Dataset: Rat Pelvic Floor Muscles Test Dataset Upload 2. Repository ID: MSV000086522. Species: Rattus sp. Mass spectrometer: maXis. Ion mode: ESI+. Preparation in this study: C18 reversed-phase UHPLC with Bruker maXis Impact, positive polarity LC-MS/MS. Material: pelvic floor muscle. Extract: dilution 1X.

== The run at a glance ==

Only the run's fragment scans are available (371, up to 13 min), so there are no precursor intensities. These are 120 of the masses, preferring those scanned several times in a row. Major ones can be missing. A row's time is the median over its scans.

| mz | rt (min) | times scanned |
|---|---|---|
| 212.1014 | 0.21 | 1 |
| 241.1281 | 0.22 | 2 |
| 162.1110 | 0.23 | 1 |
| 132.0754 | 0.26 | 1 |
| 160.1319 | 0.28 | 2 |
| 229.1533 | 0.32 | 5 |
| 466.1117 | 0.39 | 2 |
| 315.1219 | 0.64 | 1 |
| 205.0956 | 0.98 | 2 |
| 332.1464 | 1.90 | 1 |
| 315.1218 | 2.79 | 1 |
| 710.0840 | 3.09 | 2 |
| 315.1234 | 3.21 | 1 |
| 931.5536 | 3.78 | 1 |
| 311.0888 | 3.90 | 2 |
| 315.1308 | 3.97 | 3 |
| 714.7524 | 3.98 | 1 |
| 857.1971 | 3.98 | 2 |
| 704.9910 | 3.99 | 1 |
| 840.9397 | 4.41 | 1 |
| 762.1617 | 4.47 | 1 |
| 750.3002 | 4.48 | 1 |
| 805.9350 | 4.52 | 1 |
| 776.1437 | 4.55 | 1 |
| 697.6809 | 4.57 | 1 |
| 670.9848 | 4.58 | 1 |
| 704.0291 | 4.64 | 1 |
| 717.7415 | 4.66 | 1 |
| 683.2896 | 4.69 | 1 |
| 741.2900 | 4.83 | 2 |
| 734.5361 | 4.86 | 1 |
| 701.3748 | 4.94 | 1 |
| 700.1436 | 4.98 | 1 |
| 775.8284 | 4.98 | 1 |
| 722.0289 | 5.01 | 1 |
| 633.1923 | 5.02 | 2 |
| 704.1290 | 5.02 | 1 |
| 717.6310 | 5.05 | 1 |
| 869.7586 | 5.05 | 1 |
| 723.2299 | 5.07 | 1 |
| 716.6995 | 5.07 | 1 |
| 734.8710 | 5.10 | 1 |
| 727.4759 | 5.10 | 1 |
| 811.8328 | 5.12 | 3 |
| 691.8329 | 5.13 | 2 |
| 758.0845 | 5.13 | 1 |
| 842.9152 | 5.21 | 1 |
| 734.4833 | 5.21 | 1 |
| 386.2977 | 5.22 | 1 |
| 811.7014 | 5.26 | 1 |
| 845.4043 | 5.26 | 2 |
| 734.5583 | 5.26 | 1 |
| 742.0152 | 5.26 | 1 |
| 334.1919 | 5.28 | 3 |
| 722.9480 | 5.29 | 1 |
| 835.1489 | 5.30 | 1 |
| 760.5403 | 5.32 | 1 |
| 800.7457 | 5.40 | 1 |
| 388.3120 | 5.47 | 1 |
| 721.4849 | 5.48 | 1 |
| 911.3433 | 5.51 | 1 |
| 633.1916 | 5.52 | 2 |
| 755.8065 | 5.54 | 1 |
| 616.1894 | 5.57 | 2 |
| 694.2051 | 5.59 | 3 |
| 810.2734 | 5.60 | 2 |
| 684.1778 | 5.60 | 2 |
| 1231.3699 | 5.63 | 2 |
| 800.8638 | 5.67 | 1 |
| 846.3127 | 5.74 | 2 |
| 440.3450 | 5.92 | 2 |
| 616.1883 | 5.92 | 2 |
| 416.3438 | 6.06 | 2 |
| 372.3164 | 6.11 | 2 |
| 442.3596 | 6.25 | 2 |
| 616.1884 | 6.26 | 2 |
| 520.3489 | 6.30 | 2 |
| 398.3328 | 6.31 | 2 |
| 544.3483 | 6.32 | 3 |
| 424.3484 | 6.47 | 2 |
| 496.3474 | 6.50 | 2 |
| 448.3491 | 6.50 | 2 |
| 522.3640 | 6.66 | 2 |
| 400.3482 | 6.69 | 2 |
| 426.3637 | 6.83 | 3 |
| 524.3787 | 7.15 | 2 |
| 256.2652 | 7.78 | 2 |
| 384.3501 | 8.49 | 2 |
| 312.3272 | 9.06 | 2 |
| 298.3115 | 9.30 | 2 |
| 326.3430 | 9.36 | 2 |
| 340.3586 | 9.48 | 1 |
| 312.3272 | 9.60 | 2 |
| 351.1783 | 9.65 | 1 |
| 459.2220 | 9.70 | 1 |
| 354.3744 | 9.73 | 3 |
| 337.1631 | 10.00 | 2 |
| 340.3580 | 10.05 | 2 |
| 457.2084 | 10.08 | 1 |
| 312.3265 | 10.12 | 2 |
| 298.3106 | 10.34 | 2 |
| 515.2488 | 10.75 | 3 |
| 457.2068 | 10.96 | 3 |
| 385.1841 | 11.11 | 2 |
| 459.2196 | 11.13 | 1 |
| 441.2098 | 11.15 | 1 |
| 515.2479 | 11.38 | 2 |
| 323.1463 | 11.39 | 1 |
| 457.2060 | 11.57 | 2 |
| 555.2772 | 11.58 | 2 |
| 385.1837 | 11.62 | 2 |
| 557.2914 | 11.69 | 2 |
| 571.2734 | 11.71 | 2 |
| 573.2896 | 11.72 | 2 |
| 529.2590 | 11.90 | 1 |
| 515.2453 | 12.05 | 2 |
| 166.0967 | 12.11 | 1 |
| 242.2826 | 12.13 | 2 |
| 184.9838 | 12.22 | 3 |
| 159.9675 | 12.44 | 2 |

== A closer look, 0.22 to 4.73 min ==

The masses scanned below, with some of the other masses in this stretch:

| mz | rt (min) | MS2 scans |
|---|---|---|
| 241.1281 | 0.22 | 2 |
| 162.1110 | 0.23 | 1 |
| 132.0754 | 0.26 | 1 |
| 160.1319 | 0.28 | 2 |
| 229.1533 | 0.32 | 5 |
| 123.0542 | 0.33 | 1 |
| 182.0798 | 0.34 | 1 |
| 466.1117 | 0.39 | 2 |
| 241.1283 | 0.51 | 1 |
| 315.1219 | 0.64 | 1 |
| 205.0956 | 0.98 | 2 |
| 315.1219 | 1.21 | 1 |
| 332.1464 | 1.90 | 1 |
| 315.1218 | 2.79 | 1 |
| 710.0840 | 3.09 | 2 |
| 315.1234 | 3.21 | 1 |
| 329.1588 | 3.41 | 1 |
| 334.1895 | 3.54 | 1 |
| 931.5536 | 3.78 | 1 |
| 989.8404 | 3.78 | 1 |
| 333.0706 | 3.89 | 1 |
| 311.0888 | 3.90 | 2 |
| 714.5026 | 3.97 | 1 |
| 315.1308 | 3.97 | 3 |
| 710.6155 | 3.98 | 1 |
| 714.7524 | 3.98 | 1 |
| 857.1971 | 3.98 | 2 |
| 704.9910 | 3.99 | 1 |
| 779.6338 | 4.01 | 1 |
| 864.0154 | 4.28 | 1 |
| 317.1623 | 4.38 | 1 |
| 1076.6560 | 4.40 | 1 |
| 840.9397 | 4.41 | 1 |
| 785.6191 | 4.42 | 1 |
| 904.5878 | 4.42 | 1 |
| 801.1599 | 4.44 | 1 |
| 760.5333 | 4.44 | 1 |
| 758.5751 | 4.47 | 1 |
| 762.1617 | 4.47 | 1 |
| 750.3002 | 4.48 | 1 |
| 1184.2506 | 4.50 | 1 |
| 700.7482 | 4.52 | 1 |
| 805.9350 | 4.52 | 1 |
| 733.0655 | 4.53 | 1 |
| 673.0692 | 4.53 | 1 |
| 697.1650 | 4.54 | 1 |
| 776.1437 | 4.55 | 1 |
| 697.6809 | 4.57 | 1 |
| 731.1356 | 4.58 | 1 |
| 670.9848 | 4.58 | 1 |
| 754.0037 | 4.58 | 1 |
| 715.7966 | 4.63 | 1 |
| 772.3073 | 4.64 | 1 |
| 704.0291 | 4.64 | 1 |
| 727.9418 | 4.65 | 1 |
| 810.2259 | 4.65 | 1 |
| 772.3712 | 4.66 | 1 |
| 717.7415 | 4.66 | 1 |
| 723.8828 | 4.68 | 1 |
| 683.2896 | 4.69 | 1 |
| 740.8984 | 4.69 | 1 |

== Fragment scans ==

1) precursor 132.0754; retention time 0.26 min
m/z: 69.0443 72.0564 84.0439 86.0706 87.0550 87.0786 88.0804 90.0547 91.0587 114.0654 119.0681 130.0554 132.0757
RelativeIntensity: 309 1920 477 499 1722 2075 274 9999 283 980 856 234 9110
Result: [M+H]+, C4H9N3O2, CN(CC(=O)O)C(=N)N, Creatine [level 2] Regioisomers cannot be ruled out by MS2.
Peak assignments:
  69.0443 = C3H5N2+ loss of CH5NO2
  87.0550 = C3H7N2O+ loss of CH3NO
  90.0547 = C3H8NO2+ loss of CH2N2
  114.0654 = C4H8N3O+ loss of H2O
  132.0757 = precursor

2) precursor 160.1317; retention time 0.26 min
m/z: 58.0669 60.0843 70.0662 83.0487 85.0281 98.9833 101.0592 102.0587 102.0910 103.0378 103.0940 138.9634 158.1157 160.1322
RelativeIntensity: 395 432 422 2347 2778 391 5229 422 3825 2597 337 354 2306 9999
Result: Composition C8H18NO2+; not identified further. Estimated probability 1.00.
Peak assignments:
  83.0487 = C5H7O+
  85.0281 = C4H5O2+
  101.0592 = C5H9O2+ loss of C3H9N
  102.0910 = C5H12NO+ loss of C3H6O
  160.1322 = precursor

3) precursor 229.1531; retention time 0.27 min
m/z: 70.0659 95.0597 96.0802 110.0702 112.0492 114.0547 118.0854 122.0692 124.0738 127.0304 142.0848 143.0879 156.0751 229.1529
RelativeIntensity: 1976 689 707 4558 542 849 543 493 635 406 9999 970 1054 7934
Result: [M]+ of C11H21N2O3, probably Tmap, CC(C(=O)N1CCCC1C(=O)[O-])[N+](C)(C)C. Estimated probability 0.77.
Peak assignments:
  70.0659 = C4H8N+ pyrrolinium (proline/pyrrolidine immonium)
  95.0597 = C5H7N2+
  96.0802 = C6H10N+
  114.0547 = C5H8NO2+
  118.0854 = C5H12NO2+
  124.0738 = C7H10NO+
  142.0848 = C7H12NO2+ loss of C4H9NO
  229.1529 = precursor
Structure candidates for C11H20N2O3 [M]+, most likely first:
  77% Tmap, CC(C(=O)N1CCCC1C(=O)[O-])[N+](C)(C)C
  23% not listed

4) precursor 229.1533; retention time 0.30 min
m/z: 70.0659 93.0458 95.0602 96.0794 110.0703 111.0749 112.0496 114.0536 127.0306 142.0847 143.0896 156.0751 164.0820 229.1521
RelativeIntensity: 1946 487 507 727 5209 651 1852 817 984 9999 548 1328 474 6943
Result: [M]+ of C11H21N2O3, probably Tmap, CC(C(=O)N1CCCC1C(=O)[O-])[N+](C)(C)C. Estimated probability 0.76.
Peak assignments:
  70.0659 = C4H8N+ pyrrolinium (proline/pyrrolidine immonium)
  95.0602 = C5H7N2+
  96.0794 = C6H10N+
  114.0536 = C5H8NO2+
  142.0847 = C7H12NO2+ loss of C4H9NO
  229.1521 = precursor
Structure candidates for C11H20N2O3 [M]+, most likely first:
  76% Tmap, CC(C(=O)N1CCCC1C(=O)[O-])[N+](C)(C)C
  24% not listed

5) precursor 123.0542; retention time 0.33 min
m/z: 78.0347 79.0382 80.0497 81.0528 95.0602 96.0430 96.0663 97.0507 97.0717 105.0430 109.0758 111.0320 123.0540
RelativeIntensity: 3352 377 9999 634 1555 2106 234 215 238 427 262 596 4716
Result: C6H6N2O, seen as [M+H]+; assigned to Nicotinamide, NC(=O)c1cccnc1. Estimated probability 0.90.
Peak assignments:
  80.0497 = C5H6N+ loss of HNCO
  95.0602 = C5H7N2+ loss of CO
  96.0430 = C5H6NO+ loss of HCN
  105.0430 = C6H5N2+ loss of H2O
  123.0540 = precursor
Structure candidates for C6H6N2O [M+H]+, most likely first:
  90% Nicotinamide, NC(=O)c1cccnc1
  10% not listed

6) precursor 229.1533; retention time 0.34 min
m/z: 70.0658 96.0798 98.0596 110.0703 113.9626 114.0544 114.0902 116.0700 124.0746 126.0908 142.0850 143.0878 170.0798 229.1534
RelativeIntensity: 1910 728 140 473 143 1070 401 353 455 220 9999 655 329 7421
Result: Tentatively Tmap, CC(C(=O)N1CCCC1C(=O)[O-])[N+](C)(C)C (C11H21N2O3, [M]+). Estimated probability 0.68.
Peak assignments:
  70.0658 = C4H8N+
  96.0798 = C6H10N+
  114.0544 = C5H8NO2+
  114.0902 = C6H12NO+
  124.0746 = C7H10NO+
  142.0850 = C7H12NO2+ loss of C4H9NO
  229.1534 = precursor
Structure candidates, most likely first:
  68% Tmap, CC(C(=O)N1CCCC1C(=O)[O-])[N+](C)(C)C as [M]+
  3% C[N+](C)(C)CCC(=O)N1CCCC1C(=O)O as [M]+ (in silico)
  29% not listed

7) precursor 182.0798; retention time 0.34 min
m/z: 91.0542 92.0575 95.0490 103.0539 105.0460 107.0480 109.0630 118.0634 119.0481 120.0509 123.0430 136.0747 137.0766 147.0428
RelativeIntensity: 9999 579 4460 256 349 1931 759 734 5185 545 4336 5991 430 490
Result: [M+H]+ of Tyrosine (C9H11NO3); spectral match. c1cc(O)ccc1CC(N)C(=O)O Could also be 3-Hydroxyphenylalanine (NC(Cc1cccc(O)c1)C(=O)O).
Peak assignments:
  91.0542 = C7H7+ loss of C2H5NO3
  95.0490 = C6H7O+ loss of C3H5NO2
  103.0539 = C8H7+ loss of CH5NO3
  107.0480 = C7H7O+ loss of C2H5NO2
  109.0630 = C7H9O+ loss of C2H3NO2
  118.0634 = C8H8N+ loss of CH2O2 + H2O
  119.0481 = C8H7O+ loss of CH5NO2
  123.0430 = C7H7O2+ loss of C2H5NO
  147.0428 = C9H7O2+ loss of H2O + NH3

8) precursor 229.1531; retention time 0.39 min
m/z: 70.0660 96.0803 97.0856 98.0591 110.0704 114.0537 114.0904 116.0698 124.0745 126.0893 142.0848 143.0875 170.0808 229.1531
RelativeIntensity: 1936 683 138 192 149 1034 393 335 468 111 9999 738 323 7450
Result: Tentatively Tmap, CC(C(=O)N1CCCC1C(=O)[O-])[N+](C)(C)C (C11H21N2O3, [M]+). Estimated probability 0.69.
Peak assignments:
  96.0803 = C6H10N+
  114.0537 = C5H8NO2+
  124.0745 = C7H10NO+
  142.0848 = C7H12NO2+ loss of C4H9NO
  229.1531 = precursor
Structure candidates, most likely first:
  69% Tmap, CC(C(=O)N1CCCC1C(=O)[O-])[N+](C)(C)C as [M]+
  3% C[N+](C)(C)CCC(=O)N1CCCC1C(=O)O as [M]+ (in silico)
  28% not listed

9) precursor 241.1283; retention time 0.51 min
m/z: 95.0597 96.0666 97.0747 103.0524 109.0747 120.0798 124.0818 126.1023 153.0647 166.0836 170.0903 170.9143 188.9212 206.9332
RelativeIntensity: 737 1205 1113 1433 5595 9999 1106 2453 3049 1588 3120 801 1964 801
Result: [M+H]+ of C10H16N4O3, probably Anserine, Cn1cncc1CC(NC(=O)CCN)C(=O)O. This scan alone may not settle the call. Estimated probability 0.82.
Peak assignments:
  95.0597 = C5H7N2+ (*Cc1cncn1C)
  97.0747 = C5H9N2+ (*Cc1cncn1C)
  103.0524 = C8H7+
  109.0747 = C6H9N2+
  126.1023 = C6H12N3+
  153.0647 = C7H9N2O2+ (*C(Cc1cncn1C)C(=O)O)
  170.0903 = C7H12N3O2+ (*NC(Cc1cncn1C)C(=O)O)
Structure candidates for C10H16N4O3 [M+H]+, most likely first:
  82% Anserine, Cn1cncc1CC(NC(=O)CCN)C(=O)O
  18% not listed

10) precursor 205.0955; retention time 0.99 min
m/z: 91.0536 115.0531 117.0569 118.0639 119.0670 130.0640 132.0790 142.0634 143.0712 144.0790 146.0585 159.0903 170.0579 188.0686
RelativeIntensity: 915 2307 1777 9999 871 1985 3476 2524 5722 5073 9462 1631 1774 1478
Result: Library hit: Tryptophan; C11H12N2O2; [M+H]+; C(c1c[nH]c2ccccc12)C(N)C(=O)O.
Peak assignments:
  91.0536 = C7H7+
  115.0531 = C9H7+ loss of C2H6N2O2
  118.0639 = C8H8N+ (*c1c[nH]c2ccccc12)
  130.0640 = C9H8N+ indolylmethyl (quinolinium)
  132.0790 = C9H10N+ (*Cc1c[nH]c2ccccc12)
  142.0634 = C10H8N+ loss of CH5NO2
  144.0790 = C10H10N+ loss of CH3NO2
  146.0585 = C9H8NO+ loss of C2H5NO
  159.0903 = C10H11N2+ tryptophan immonium
  170.0579 = C11H8NO+ loss of H2O + NH3
  188.0686 = C11H10NO2+ loss of NH3

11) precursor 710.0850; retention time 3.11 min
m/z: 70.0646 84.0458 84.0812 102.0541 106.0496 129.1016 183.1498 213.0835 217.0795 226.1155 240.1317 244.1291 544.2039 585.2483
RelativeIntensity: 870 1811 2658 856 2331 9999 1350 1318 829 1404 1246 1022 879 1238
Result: By mass alone: 106.0496 C3H8NO3+, 102.0541 C4H8NO2+, 84.0812 C5H10N+, 70.0646 C4H8N+. Often a marker: 84.0812 (lysine or pipecolate immonium); isomers are possible.

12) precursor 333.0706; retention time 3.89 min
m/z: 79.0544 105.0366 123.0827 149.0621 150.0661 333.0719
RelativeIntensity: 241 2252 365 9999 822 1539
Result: Candidate ion formulas, none certain: C16H17N2O2S2+, score 0.37.

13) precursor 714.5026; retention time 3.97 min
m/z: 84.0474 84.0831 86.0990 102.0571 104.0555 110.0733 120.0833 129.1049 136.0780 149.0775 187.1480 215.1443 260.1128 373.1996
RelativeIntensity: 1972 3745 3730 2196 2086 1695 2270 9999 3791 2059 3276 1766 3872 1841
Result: Tentative composition C39H73NO8P+. The call may need more than this one scan. Some main peaks are unassigned, so the spectrum may be mixed.

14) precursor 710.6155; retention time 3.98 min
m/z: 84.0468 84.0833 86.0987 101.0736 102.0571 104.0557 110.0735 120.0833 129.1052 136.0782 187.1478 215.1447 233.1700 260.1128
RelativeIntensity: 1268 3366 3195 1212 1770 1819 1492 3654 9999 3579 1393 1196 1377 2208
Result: No confident match or formula.

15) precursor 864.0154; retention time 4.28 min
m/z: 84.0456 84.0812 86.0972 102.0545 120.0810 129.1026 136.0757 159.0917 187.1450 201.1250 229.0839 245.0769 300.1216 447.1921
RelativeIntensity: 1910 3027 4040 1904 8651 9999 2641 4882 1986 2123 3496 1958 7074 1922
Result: By mass alone: 102.0545 C4H8NO2+, 86.0972 C5H12N+, 84.0812 C5H10N+. Often a marker: 86.0972 (leucine or isoleucine immonium), 84.0812 (lysine or pipecolate immonium); isomers are possible.

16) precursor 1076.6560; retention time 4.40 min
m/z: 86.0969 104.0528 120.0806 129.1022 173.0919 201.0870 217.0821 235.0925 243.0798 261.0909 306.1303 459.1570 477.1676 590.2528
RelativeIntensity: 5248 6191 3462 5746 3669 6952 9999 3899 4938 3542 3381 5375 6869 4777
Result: By mass alone: 86.0969 C5H12N+. Often a marker: 86.0969 (leucine or isoleucine immonium); isomers are possible.

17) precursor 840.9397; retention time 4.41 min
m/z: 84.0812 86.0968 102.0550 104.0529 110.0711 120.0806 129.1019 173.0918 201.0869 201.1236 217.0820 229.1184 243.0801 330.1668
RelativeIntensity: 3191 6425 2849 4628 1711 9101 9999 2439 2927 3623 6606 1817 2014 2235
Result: By mass alone: 102.0550 C4H8NO2+, 86.0968 C5H12N+, 84.0812 C5H10N+. Often a marker: 86.0968 (leucine or isoleucine immonium), 84.0812 (lysine or pipecolate immonium); isomers are possible.

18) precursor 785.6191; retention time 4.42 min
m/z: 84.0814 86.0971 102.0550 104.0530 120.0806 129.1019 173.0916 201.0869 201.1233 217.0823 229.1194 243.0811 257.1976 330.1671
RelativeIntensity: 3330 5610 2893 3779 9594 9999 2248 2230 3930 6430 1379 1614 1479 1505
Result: By mass alone: 102.0550 C4H8NO2+, 86.0971 C5H12N+, 84.0814 C5H10N+. Often a marker: 86.0971 (leucine or isoleucine immonium), 84.0814 (lysine or pipecolate immonium); isomers are possible.

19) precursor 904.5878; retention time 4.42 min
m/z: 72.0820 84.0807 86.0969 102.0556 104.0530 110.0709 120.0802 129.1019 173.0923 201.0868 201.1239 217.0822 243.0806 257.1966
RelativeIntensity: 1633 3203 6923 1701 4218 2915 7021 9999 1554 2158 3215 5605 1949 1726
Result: By mass alone: 86.0969 C5H12N+, 84.0807 C5H10N+. Often a marker: 86.0969 (leucine or isoleucine immonium), 84.0807 (lysine or pipecolate immonium); isomers are possible.

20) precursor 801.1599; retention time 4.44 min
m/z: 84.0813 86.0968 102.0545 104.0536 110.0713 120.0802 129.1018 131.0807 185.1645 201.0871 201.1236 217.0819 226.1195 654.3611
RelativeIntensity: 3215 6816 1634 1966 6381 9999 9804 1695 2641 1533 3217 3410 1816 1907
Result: By mass alone: 102.0545 C4H8NO2+, 86.0968 C5H12N+, 84.0813 C5H10N+. Often a marker: 86.0968 (leucine or isoleucine immonium), 84.0813 (lysine or pipecolate immonium); isomers are possible.

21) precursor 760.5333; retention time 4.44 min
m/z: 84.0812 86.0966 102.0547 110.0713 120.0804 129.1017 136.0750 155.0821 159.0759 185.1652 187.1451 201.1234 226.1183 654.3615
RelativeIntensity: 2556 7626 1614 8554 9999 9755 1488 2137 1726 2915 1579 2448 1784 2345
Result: By mass alone: 102.0547 C4H8NO2+, 86.0966 C5H12N+, 84.0812 C5H10N+. Often a marker: 86.0966 (leucine or isoleucine immonium), 84.0812 (lysine or pipecolate immonium); isomers are possible.

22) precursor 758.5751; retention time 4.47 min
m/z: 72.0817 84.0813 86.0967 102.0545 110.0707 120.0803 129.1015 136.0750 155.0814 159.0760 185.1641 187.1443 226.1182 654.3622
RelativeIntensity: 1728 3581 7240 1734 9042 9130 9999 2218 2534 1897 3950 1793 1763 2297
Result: By mass alone: 102.0545 C4H8NO2+, 86.0967 C5H12N+, 84.0813 C5H10N+. Often a marker: 86.0967 (leucine or isoleucine immonium), 84.0813 (lysine or pipecolate immonium); isomers are possible.

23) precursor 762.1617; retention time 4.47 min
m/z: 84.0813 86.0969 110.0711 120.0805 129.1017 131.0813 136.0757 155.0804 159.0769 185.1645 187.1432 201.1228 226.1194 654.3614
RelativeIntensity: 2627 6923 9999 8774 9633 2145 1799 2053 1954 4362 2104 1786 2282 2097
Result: By mass alone: 86.0969 C5H12N+, 84.0813 C5H10N+. Often a marker: 86.0969 (leucine or isoleucine immonium), 84.0813 (lysine or pipecolate immonium); isomers are possible.

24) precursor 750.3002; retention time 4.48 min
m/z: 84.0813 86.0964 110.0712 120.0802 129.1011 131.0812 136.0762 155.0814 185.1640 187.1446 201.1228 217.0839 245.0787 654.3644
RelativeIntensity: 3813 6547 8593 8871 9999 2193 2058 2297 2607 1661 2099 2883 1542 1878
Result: By mass alone: 86.0964 C5H12N+, 84.0813 C5H10N+. Often a marker: 86.0964 (leucine or isoleucine immonium), 84.0813 (lysine or pipecolate immonium); isomers are possible.

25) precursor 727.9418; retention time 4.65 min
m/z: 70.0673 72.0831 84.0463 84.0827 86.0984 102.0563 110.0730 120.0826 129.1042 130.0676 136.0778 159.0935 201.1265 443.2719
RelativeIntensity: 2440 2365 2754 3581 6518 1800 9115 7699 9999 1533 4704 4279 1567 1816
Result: Unknown.

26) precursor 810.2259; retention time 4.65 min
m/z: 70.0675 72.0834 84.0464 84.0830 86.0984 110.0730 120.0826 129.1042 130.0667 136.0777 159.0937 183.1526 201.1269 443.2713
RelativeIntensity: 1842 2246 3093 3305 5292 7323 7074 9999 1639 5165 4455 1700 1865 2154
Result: Unknown.

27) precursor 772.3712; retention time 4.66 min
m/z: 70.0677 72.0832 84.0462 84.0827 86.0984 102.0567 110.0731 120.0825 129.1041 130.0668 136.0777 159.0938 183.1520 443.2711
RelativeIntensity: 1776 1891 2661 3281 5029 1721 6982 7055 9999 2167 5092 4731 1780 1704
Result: Unknown.

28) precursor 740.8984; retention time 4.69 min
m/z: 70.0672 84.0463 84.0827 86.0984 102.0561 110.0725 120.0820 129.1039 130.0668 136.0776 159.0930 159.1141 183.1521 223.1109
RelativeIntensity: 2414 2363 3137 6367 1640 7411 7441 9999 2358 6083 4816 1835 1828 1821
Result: No confident match or formula.

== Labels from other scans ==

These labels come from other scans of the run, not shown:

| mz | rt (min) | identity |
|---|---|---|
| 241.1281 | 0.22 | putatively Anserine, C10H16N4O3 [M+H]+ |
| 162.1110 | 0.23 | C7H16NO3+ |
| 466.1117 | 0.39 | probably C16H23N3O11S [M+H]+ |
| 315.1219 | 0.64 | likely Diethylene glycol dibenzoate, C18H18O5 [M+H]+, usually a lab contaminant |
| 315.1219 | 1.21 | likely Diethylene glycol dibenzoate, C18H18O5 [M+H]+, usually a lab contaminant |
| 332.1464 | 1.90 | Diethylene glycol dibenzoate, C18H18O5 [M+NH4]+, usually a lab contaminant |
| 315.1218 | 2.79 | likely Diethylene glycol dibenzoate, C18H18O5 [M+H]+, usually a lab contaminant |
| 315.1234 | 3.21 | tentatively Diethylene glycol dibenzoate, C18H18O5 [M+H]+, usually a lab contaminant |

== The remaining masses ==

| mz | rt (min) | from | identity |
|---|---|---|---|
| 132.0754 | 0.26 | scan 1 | putatively Creatine, C4H9N3O2 [M+H]+ |
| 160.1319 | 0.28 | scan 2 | C8H18NO2+ |
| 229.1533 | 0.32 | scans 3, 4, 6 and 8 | likely Tmap, C11H21N2O3 [M]+ |
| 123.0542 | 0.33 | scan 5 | Nicotinamide, C6H6N2O [M+H]+ |
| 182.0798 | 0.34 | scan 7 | putatively Tyrosine or an isomer, C9H11NO3 [M+H]+ |
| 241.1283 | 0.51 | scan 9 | likely Anserine, C10H16N4O3 [M+H]+ |
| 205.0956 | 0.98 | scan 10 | putatively Tryptophan, C11H12N2O2 [M+H]+ |
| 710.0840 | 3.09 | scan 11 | no label |
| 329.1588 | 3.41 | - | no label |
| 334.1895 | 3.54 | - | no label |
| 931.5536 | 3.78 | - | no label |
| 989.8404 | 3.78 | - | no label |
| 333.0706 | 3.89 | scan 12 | no label |
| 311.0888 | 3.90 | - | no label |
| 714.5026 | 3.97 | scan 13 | tentatively C39H73NO8P+ (the spectrum may be mixed) |
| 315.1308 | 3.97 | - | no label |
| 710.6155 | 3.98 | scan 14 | no label |
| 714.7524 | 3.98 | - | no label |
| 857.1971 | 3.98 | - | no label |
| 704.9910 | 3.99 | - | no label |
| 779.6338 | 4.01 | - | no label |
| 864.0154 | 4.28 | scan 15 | no label |
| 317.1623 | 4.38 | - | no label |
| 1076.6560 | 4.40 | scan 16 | no label |
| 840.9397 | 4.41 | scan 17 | no label |
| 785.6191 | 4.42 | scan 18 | no label |
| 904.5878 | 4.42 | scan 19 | no label |
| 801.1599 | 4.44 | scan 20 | no label |
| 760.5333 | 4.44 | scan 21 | no label |
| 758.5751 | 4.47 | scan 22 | no label |
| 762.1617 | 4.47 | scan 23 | no label |
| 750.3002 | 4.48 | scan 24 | no label |
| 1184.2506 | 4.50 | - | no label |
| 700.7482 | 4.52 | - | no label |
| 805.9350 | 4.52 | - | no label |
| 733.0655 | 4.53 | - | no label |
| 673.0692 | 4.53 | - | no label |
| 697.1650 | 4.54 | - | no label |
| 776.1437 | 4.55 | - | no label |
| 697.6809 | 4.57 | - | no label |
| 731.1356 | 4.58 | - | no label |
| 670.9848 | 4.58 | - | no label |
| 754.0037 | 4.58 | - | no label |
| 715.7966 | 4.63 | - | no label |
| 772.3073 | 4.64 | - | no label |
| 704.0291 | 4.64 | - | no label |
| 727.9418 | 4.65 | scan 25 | no label |
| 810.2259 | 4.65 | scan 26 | no label |
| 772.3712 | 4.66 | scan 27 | no label |
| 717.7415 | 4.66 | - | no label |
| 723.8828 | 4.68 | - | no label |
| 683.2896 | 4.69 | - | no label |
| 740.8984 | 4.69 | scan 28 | no label |